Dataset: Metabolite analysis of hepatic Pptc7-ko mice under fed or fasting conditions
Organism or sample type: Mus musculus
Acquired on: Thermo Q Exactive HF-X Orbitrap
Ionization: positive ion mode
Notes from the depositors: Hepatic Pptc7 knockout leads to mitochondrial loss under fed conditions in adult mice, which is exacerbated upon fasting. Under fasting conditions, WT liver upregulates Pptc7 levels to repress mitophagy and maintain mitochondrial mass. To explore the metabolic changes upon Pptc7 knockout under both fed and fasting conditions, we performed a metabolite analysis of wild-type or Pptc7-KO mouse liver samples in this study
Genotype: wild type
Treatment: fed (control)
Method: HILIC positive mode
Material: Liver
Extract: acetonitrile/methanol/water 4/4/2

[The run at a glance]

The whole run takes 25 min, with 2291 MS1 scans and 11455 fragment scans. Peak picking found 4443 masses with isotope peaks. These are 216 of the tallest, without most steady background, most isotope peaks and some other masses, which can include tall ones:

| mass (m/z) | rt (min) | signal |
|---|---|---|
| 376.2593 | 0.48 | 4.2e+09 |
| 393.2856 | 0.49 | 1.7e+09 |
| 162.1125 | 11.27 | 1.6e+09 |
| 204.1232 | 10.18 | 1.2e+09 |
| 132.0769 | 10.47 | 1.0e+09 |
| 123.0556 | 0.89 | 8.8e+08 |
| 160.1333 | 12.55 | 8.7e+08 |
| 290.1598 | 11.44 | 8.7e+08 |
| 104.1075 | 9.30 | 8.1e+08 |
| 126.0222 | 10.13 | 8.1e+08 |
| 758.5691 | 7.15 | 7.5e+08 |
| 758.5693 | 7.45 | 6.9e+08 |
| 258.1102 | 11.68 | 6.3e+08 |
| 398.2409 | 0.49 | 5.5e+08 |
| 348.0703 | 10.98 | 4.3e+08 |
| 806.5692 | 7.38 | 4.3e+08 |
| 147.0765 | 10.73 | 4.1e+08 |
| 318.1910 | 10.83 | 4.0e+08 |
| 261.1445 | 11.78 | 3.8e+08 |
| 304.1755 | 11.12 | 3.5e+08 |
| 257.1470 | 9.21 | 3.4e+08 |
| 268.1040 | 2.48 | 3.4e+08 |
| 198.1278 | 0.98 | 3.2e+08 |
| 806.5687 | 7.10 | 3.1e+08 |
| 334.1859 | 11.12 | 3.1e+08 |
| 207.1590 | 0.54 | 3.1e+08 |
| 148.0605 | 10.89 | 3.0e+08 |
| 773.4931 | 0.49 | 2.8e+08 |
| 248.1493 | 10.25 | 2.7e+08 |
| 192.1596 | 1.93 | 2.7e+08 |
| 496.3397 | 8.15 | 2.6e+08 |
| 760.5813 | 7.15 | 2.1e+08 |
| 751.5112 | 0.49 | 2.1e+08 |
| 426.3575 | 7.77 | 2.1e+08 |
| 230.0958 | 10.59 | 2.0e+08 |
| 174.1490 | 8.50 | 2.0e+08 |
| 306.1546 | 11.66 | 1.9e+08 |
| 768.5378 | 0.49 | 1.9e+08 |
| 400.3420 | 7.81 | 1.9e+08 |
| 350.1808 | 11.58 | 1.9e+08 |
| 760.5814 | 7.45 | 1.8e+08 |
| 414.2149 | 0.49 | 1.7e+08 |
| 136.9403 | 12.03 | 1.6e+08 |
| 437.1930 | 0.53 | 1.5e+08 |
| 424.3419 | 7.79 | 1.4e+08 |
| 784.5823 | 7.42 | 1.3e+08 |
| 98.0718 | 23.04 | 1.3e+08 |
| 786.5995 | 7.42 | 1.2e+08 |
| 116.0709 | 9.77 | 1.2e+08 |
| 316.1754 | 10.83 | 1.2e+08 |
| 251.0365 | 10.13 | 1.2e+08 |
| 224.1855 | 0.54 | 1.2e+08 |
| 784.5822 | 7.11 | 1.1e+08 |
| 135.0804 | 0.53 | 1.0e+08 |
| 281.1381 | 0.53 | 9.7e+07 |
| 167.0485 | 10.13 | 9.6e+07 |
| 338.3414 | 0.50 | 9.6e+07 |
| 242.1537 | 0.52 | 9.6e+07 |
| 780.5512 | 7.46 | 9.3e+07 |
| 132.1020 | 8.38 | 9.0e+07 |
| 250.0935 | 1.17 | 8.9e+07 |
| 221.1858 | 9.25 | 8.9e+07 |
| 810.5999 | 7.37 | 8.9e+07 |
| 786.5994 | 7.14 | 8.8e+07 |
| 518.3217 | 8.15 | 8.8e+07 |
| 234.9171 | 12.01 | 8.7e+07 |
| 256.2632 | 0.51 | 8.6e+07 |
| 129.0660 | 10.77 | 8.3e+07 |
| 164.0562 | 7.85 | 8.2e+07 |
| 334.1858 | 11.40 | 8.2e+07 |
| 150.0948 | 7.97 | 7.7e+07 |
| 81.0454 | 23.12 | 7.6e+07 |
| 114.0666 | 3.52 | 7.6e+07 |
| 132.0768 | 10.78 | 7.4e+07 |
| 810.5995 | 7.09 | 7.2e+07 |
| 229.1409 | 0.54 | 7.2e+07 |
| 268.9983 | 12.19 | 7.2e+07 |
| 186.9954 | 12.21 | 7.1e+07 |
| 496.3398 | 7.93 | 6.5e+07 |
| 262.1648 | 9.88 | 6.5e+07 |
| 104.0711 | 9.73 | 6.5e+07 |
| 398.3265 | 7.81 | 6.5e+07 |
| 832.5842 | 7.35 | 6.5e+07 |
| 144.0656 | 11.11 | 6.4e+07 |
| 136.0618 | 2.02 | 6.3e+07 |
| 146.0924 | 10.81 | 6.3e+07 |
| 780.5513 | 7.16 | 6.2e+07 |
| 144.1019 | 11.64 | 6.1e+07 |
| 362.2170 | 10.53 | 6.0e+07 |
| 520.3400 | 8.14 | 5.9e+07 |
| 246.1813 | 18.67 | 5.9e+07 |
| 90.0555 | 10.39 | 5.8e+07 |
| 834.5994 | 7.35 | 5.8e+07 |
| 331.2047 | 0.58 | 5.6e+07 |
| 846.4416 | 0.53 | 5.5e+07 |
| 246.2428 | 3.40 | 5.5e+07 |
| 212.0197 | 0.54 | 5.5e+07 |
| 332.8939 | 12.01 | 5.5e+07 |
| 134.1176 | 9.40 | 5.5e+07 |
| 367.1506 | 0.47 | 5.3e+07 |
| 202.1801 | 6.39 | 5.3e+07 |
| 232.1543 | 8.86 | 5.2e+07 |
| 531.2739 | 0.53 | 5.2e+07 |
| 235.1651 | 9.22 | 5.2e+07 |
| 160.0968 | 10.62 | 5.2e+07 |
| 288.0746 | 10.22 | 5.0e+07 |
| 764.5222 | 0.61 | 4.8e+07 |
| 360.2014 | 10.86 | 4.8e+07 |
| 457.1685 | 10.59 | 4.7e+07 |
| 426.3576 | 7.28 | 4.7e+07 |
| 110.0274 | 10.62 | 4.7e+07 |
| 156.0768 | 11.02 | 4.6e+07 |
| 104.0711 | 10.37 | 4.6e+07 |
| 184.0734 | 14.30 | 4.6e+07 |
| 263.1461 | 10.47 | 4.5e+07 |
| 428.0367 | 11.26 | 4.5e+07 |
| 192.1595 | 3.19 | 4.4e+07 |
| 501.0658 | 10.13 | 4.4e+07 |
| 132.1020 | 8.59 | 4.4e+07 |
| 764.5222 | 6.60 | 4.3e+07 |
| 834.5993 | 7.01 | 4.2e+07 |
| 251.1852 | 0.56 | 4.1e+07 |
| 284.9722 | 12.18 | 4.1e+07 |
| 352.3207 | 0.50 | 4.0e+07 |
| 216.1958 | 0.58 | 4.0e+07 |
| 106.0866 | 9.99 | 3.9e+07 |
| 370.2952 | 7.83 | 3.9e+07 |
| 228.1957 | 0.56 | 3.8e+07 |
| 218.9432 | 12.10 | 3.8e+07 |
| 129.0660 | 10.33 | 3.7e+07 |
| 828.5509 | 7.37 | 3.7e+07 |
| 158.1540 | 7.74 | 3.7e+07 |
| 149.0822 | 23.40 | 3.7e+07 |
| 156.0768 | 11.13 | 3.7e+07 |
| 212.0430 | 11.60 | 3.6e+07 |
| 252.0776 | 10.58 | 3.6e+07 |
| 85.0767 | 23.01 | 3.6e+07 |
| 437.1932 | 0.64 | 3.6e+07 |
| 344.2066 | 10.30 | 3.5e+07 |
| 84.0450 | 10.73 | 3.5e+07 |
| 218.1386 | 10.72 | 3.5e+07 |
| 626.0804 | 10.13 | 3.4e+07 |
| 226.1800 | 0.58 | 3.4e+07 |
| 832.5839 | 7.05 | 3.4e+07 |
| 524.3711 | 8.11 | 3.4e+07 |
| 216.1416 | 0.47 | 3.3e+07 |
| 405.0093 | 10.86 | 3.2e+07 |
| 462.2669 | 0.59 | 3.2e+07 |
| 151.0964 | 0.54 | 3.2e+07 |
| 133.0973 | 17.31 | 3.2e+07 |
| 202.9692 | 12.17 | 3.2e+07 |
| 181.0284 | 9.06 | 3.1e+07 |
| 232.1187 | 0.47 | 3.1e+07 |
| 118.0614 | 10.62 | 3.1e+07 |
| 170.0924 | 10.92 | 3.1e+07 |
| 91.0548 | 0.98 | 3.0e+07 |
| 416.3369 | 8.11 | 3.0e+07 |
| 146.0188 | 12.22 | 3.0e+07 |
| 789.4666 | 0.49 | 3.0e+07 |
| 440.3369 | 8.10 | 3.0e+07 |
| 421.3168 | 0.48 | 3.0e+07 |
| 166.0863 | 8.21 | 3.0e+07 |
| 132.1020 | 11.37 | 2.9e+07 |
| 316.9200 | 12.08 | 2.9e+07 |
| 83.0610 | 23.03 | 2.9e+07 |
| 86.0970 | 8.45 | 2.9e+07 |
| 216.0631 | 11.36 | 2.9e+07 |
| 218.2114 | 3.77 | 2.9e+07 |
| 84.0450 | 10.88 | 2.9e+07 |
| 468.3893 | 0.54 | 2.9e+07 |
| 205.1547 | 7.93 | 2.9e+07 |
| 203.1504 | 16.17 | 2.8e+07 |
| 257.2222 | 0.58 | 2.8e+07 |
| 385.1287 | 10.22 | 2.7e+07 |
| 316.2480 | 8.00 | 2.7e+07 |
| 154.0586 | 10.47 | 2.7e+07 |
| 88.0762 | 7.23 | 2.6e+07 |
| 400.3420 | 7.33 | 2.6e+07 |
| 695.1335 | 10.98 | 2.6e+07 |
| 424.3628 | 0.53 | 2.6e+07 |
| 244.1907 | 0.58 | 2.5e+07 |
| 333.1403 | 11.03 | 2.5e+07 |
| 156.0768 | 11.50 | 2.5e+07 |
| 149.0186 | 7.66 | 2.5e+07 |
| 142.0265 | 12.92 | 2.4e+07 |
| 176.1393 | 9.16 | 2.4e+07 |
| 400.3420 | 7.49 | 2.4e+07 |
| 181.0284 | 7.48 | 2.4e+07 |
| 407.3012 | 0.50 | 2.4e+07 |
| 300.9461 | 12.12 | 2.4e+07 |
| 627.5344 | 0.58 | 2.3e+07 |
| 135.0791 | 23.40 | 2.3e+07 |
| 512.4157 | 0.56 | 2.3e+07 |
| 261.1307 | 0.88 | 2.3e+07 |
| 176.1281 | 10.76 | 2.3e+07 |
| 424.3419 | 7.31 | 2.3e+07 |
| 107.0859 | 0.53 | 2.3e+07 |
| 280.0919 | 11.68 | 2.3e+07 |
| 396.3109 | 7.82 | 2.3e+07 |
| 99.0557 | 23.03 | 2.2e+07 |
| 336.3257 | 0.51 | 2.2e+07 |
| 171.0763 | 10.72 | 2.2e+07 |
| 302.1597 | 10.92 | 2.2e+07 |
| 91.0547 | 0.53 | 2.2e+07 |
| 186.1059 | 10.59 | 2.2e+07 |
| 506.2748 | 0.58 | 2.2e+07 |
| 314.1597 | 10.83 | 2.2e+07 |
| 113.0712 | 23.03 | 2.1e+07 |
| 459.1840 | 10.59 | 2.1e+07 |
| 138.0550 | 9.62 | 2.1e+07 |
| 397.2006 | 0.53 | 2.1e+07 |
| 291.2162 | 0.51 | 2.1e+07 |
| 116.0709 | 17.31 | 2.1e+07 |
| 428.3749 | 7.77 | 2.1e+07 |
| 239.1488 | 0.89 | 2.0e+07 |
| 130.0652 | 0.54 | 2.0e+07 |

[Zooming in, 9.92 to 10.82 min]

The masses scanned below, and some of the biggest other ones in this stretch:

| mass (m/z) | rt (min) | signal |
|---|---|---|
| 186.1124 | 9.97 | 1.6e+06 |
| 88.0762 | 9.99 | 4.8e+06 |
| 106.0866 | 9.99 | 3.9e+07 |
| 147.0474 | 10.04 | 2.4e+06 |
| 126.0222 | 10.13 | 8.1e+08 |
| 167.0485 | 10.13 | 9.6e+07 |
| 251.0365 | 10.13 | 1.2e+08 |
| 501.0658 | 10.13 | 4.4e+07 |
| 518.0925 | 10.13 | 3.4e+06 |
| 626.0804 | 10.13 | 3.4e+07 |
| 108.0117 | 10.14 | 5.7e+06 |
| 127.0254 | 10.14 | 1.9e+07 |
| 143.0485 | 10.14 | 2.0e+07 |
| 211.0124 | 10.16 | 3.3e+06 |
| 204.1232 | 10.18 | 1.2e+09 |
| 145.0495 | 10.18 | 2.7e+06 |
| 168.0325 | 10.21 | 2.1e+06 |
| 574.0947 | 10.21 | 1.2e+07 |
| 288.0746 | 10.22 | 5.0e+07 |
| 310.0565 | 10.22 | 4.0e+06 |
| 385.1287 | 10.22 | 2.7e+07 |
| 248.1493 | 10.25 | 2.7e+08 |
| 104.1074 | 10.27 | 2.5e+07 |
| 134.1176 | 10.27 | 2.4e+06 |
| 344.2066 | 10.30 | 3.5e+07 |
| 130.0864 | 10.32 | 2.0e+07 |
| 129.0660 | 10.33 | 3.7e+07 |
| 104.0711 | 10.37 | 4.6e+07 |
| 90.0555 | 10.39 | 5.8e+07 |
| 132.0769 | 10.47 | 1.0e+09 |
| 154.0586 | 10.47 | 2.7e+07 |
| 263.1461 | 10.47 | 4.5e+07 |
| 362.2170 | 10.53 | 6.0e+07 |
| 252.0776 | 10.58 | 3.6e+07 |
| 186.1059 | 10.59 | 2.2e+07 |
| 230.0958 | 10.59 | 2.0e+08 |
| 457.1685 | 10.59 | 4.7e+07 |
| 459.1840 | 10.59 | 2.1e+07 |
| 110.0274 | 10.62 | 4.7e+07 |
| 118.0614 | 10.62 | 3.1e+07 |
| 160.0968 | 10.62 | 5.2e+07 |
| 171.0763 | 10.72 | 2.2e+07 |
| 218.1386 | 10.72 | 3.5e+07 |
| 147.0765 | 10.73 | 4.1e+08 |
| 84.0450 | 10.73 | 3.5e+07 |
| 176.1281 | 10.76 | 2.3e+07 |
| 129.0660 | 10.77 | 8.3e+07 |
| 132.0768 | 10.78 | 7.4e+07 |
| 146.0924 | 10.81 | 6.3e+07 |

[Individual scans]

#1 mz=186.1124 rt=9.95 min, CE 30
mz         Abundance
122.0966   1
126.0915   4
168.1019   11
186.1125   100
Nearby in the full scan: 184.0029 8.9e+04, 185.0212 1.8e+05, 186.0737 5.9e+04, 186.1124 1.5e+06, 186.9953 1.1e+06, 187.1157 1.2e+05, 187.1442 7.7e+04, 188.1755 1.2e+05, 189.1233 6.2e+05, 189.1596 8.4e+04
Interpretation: Likely formula C9H15NO3 ([M+H]+, ion C9H16NO3+). (p = 0.82).
Assigned peaks:
  122.0966 C8H12N+ (loss of CH2O2 + H2O)
  126.0915 C7H12NO+ (loss of C2H4O2)
  168.1019 C9H14NO2+ (loss of H2O)
  186.1125 C9H16NO3+ (precursor)
Ranked candidates for C9H15NO3 [M+H]+:
  Ecgonine, CN1C2CCC1C(C(=O)O)C(O)C2, p=0.38
  3-(2-oxoazepan-1-yl)propanoic acid, O=C(O)CCN1CCCCCC1=O, p=0.04
  something else, p=0.58

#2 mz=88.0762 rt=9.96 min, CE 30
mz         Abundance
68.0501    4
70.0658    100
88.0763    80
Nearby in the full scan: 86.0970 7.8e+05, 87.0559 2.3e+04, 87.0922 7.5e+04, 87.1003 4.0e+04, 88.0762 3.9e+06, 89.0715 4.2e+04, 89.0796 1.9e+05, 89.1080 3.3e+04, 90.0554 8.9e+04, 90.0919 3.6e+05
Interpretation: The ion is C4H10NO+. (p = 0.92).
Assigned peaks:
  70.0658 C4H8N+ (loss of H2O)
  88.0763 C4H10NO+ (precursor)
Ranked candidates:
  Diethanolamine, OCCNCCO as [M+H-H2O]+, p=0.28
  1,2-dimethylaziridin-2-ol, CN1CC1(C)O as [M+H]+, p=0.05
  2-(1-Aziridinyl)ethanol, OCCN1CC1 as [M+H]+, p=0.04
  something else, p=0.63

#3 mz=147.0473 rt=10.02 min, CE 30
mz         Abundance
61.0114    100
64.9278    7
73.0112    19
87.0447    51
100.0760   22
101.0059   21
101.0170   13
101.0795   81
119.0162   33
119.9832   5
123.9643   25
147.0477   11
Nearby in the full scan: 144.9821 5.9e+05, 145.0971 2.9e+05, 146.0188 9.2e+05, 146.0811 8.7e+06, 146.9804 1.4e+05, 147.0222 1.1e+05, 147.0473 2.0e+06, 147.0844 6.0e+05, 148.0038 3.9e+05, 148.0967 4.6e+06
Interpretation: Ion formula probably C6H11O2S+. (p = 0.73).
Assigned peaks:
  61.0114 C2H5S+ (loss of C4H6O2)
  73.0112 C3H5S+ (loss of C3H6O2)
  87.0447 C4H7O2+ (loss of C2H4S)
  101.0059 C4H5OS+ (loss of C2H6O)
  119.0162 C4H7O2S+ (loss of C2H4)
  147.0477 C6H11O2S+ (precursor)

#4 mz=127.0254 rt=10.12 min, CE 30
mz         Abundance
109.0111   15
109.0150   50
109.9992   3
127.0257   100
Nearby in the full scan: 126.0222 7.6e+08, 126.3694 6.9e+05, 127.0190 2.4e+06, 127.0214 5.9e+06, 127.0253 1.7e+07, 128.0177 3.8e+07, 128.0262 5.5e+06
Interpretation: The ion is C2H8NO3S+. What was isolated is the M+1 isotope of that ion.

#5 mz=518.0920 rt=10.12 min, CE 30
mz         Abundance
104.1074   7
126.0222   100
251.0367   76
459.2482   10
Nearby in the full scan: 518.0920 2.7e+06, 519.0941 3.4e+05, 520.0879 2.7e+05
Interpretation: Low-mass fragments fit 104.1074 C5H14NO+. Ranked ion formulas (unconfirmed): C15H24N3O15S+ 0.14. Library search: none.

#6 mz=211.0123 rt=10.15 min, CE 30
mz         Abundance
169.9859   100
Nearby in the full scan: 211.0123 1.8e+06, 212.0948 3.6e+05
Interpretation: Likely inorganic or metal-containing ion. A better scan would help confirm this. (p = 0.78)

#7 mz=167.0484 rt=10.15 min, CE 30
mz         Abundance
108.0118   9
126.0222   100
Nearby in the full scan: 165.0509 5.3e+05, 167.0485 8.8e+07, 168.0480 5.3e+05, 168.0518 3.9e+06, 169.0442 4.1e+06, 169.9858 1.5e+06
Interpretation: The ion is C4H11N2O3S+. (p = 0.99).
Assigned peaks:
  108.0118 C2H6NO2S+ (loss of C2H5NO)
  126.0222 C2H8NO3S+ (loss of C2H3N)

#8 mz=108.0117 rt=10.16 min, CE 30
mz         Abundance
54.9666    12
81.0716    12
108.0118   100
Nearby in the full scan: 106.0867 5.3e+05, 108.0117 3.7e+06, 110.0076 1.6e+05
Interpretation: The ion is C2H6NO2S+. Possibly formed in the source.

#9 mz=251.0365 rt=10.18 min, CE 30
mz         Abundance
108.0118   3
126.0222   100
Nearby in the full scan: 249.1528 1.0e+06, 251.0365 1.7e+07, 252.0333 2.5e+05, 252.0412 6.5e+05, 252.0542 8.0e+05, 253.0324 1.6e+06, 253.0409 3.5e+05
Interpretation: The ion is C4H15N2O6S2+. (p = 0.94).
Assigned peaks:
  126.0222 C2H8NO3S+ (loss of C2H7NO3S)

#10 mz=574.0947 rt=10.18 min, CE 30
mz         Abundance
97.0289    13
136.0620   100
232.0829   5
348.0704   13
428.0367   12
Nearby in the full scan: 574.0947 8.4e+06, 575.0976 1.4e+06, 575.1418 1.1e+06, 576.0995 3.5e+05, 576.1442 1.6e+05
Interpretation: Likely formula C16H25N5O14P2 ([M+H]+, ion C16H26N5O14P2+). (p = 1.00). Class: Purine nucleotides.
Assigned peaks:
  97.0289 C5H5O2+
  136.0620 C5H6N5+
Ranked candidates for C16H25N5O14P2 [M+H]+:
  CC1OC(OP(=O)(O)OP(=O)(O)OCC2OC(n3cnc4c(N)ncnc43)C(O)C2O)C(O)C(O)C1O, p=0.17
  CC(OP(=O)(OCC1OC(n2cnc3c(N)ncnc32)C(O)C1O)OP(=O)(O)O)C(O)C(O)C(O)C=O, p=0.04
  something else, p=0.79

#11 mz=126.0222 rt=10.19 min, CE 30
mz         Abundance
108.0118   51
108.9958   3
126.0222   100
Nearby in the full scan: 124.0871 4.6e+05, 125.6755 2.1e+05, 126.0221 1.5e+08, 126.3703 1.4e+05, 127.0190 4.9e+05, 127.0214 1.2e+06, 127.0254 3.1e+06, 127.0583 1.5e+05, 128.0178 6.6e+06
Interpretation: The ion is C2H8NO3S+. (p = 1.00). Class: Organic sulfonic acids and derivatives. Possibly formed in the source.
Assigned peaks:
  108.0118 C2H6NO2S+ (loss of H2O)
  108.9958 C2H5O3S+ (loss of NH3)
  126.0222 C2H8NO3S+ (precursor)

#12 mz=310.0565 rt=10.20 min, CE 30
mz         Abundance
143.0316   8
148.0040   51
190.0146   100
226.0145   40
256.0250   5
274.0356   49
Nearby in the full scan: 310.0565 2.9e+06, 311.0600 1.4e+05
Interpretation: Likely formula C8H17NO8S ([M+Na]+, ion C8H17NNaO8S+). (p = 0.86).
Assigned peaks:
  143.0316 C4H8NaO4+ (loss of C4H9NO4S)
  148.0040 C2H7NNaO3S+ (loss of C6H10O5)
  190.0146 C4H9NNaO4S+ (loss of C4H8O4)
Ranked candidates for C8H17NO8S [M+Na]+:
  O=CC(NCCS(=O)(=O)O)C(O)C(O)C(O)CO (in silico), p=0.18
  something else, p=0.82

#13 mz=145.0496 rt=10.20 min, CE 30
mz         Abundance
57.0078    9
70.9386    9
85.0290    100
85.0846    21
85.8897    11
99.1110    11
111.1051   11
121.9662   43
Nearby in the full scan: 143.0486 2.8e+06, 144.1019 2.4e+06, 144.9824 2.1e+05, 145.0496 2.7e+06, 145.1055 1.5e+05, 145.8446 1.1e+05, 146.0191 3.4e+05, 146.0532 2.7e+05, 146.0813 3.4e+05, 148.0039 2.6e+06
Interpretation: Ion formula probably C6H9O4+. (p = 0.89).
Assigned peaks:
  85.0290 C4H5O2+ (loss of C2H4O2)

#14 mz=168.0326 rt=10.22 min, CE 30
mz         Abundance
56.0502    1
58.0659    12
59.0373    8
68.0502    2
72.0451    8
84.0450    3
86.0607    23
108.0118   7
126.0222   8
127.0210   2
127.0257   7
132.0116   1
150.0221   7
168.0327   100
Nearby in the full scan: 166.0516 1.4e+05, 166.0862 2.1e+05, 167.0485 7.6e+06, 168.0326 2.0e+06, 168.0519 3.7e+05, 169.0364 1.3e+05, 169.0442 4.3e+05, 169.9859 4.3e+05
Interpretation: Tentatively 2-(2-oxoethylamino)ethanesulfonic acid, O=CCNCCS(=O)(=O)O (C4H9NO4S, [M+H]+). (p = 0.54).
Assigned peaks:
  56.0502 C3H6N+ (loss of CH4O4S)
  58.0659 C3H8N+ (loss of CH2O4S)
  68.0502 C4H6N+
  72.0451 C3H6NO+ (loss of CH4O3S)
  84.0450 C4H6NO+
  86.0607 C4H8NO+ (loss of H2O3S)
  108.0118 C2H6NO2S+ (loss of C2H4O2)
  126.0222 C2H8NO3S+ (loss of C2H2O)
  132.0116 C4H6NO2S+ (loss of 2 H2O)
  150.0221 C4H8NO3S+ (loss of H2O)
  168.0327 C4H10NO4S+ (precursor)
Ranked candidates:
  2-(2-oxoethylamino)ethanesulfonic acid, O=CCNCCS(=O)(=O)O as [M+H]+, p=0.54
  2-(2,2-dihydroxyethylamino)ethanesulfonic acid, O=S(=O)(O)CCNCC(O)O as [M+H-H2O]+, p=0.10
  N-Acetyltaurine, CC(=O)NCCS(=O)(=O)O as [M+H]+, p=0.06
  something else, p=0.30

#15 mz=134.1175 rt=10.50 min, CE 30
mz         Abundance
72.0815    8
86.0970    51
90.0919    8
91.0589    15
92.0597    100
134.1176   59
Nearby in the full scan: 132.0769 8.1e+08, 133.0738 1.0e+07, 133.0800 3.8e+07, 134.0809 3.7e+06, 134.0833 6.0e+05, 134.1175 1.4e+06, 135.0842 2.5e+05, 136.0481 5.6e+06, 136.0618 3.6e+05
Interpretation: The ion is C6H16NO2+. The spectrum may be mixed.

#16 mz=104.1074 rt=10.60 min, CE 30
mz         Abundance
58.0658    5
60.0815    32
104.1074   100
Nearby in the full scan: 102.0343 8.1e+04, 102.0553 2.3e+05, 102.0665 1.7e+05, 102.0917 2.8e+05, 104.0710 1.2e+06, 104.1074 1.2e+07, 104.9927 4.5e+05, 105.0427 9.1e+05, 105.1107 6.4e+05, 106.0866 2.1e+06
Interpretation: Choline, C[N+](C)(C)CCO; C5H14NO, [M]+. No standard was run. (p = 0.93). Class: Organonitrogen compounds.
Assigned peaks:
  58.0658 C3H8N+ dimethyliminium
  60.0815 C3H10N+ protonated trimethylamine
  104.1074 C5H14NO+ (precursor)
Ranked candidates for C5H14NO [M]+:
  Choline, C[N+](C)(C)CCO, p=0.93
  something else, p=0.07

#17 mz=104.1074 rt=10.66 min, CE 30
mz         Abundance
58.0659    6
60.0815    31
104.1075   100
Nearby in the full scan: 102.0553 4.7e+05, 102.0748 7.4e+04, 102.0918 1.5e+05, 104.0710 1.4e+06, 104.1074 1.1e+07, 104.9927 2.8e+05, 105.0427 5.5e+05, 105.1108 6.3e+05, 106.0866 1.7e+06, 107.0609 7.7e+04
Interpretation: Choline, C[N+](C)(C)CCO; C5H14NO, [M]+. No standard was run. (p = 0.93). Class: Organonitrogen compounds.
Assigned peaks:
  58.0659 C3H8N+ dimethyliminium
  60.0815 C3H10N+ protonated trimethylamine
  104.1075 C5H14NO+ (precursor)
Ranked candidates for C5H14NO [M]+:
  Choline, C[N+](C)(C)CCO, p=0.93
  something else, p=0.07

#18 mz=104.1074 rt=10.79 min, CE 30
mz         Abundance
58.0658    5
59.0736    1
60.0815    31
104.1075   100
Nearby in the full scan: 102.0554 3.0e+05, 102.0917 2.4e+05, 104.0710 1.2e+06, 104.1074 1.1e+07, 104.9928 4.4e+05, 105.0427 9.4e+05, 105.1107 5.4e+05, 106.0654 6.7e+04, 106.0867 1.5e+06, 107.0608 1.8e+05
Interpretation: Choline, C[N+](C)(C)CCO; C5H14NO, [M]+. No standard was run. (p = 0.93). Class: Organonitrogen compounds.
Assigned peaks:
  58.0658 C3H8N+ dimethyliminium
  60.0815 C3H10N+ protonated trimethylamine
  104.1075 C5H14NO+ (precursor)
Ranked candidates for C5H14NO [M]+:
  Choline, C[N+](C)(C)CCO, p=0.93
  something else, p=0.07

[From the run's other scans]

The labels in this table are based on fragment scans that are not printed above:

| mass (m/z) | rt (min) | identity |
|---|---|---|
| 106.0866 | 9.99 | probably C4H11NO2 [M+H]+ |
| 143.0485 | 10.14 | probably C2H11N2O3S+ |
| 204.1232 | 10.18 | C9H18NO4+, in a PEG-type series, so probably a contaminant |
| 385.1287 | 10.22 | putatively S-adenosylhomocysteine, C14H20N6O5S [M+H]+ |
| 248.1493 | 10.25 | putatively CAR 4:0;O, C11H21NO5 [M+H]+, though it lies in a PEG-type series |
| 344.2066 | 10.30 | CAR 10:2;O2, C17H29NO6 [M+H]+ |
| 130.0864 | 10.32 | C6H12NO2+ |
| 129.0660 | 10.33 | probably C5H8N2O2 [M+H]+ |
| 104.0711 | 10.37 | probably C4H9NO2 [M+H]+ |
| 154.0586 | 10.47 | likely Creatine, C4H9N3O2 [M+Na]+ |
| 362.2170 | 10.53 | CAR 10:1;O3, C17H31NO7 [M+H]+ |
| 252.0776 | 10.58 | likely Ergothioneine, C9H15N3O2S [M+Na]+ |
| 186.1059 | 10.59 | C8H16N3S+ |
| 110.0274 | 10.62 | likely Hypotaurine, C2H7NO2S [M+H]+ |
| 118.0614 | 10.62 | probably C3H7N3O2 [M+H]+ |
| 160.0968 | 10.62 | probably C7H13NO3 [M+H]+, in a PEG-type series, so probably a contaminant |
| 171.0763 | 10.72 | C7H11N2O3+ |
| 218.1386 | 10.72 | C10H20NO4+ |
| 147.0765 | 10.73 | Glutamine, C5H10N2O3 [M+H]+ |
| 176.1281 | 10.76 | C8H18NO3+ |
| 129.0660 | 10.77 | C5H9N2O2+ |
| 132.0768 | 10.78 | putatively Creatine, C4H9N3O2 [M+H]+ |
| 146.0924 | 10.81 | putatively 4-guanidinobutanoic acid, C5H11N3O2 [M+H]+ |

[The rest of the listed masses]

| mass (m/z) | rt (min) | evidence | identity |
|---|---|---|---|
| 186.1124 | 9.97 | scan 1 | probably C9H15NO3 [M+H]+ |
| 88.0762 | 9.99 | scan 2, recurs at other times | C4H10NO+ (perhaps background, or a peak's tail) |
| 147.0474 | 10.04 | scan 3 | tentatively C6H11O2S+ |
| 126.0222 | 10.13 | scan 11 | C2H8NO3S+ |
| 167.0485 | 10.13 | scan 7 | C4H11N2O3S+ |
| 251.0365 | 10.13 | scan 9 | C4H15N2O6S2+ |
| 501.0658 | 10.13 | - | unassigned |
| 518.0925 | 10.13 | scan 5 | unassigned |
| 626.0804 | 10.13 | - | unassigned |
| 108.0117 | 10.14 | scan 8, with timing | C2H6NO2S+, probably an in-source fragment of the molecule that gives 126.0222 (C2H8NO3S+) |
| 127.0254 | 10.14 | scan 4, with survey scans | probably an isotope peak of 126.0222 |
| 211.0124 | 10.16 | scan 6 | probably an inorganic or metal-containing ion |
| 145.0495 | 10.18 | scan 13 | tentatively C6H9O4+ |
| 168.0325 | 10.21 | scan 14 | tentatively 2-(2-oxoethylamino)ethanesulfonic acid, C4H9NO4S [M+H]+ |
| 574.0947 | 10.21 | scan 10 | probably C16H25N5O14P2 [M+H]+ |
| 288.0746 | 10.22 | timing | probably [M+H]+ of the molecule that gives 310.0565 (C8H17NO8S) |
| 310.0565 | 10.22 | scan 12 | probably C8H17NO8S [M+Na]+ |
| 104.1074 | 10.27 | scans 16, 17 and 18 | Choline, C5H14NO [M]+ |
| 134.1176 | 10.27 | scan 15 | probably C6H16NO2+ (the spectrum may be mixed) |
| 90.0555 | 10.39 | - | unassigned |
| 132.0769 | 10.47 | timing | probably [M+H]+ of the molecule that gives 154.0586 (likely Creatine) |
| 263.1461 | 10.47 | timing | probably [2M+H]+ of the molecule that gives 154.0586 (likely Creatine) |
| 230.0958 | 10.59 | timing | probably [M+H]+ of the molecule that gives 252.0776 (likely Ergothioneine) |
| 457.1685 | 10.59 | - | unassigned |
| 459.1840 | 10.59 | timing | probably [2M+H]+ of the molecule that gives 252.0776 (likely Ergothioneine) |
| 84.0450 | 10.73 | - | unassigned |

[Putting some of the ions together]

- At 10.22 min, 2 masses probably come from one molecule, C8H17NO8S: 310.0565 [M+Na]+ and 288.0746 [M+H]+.
- At 10.47 min, 3 masses probably come from one molecule, likely Creatine (C4H9N3O2): 154.0586 [M+Na]+, 132.0769 [M+H]+ and 263.1461 [2M+H]+.
- At 10.58 min, 3 masses probably come from one molecule, likely Ergothioneine (C9H15N3O2S): 252.0776 [M+Na]+, 230.0958 [M+H]+ and 459.1840 [2M+H]+.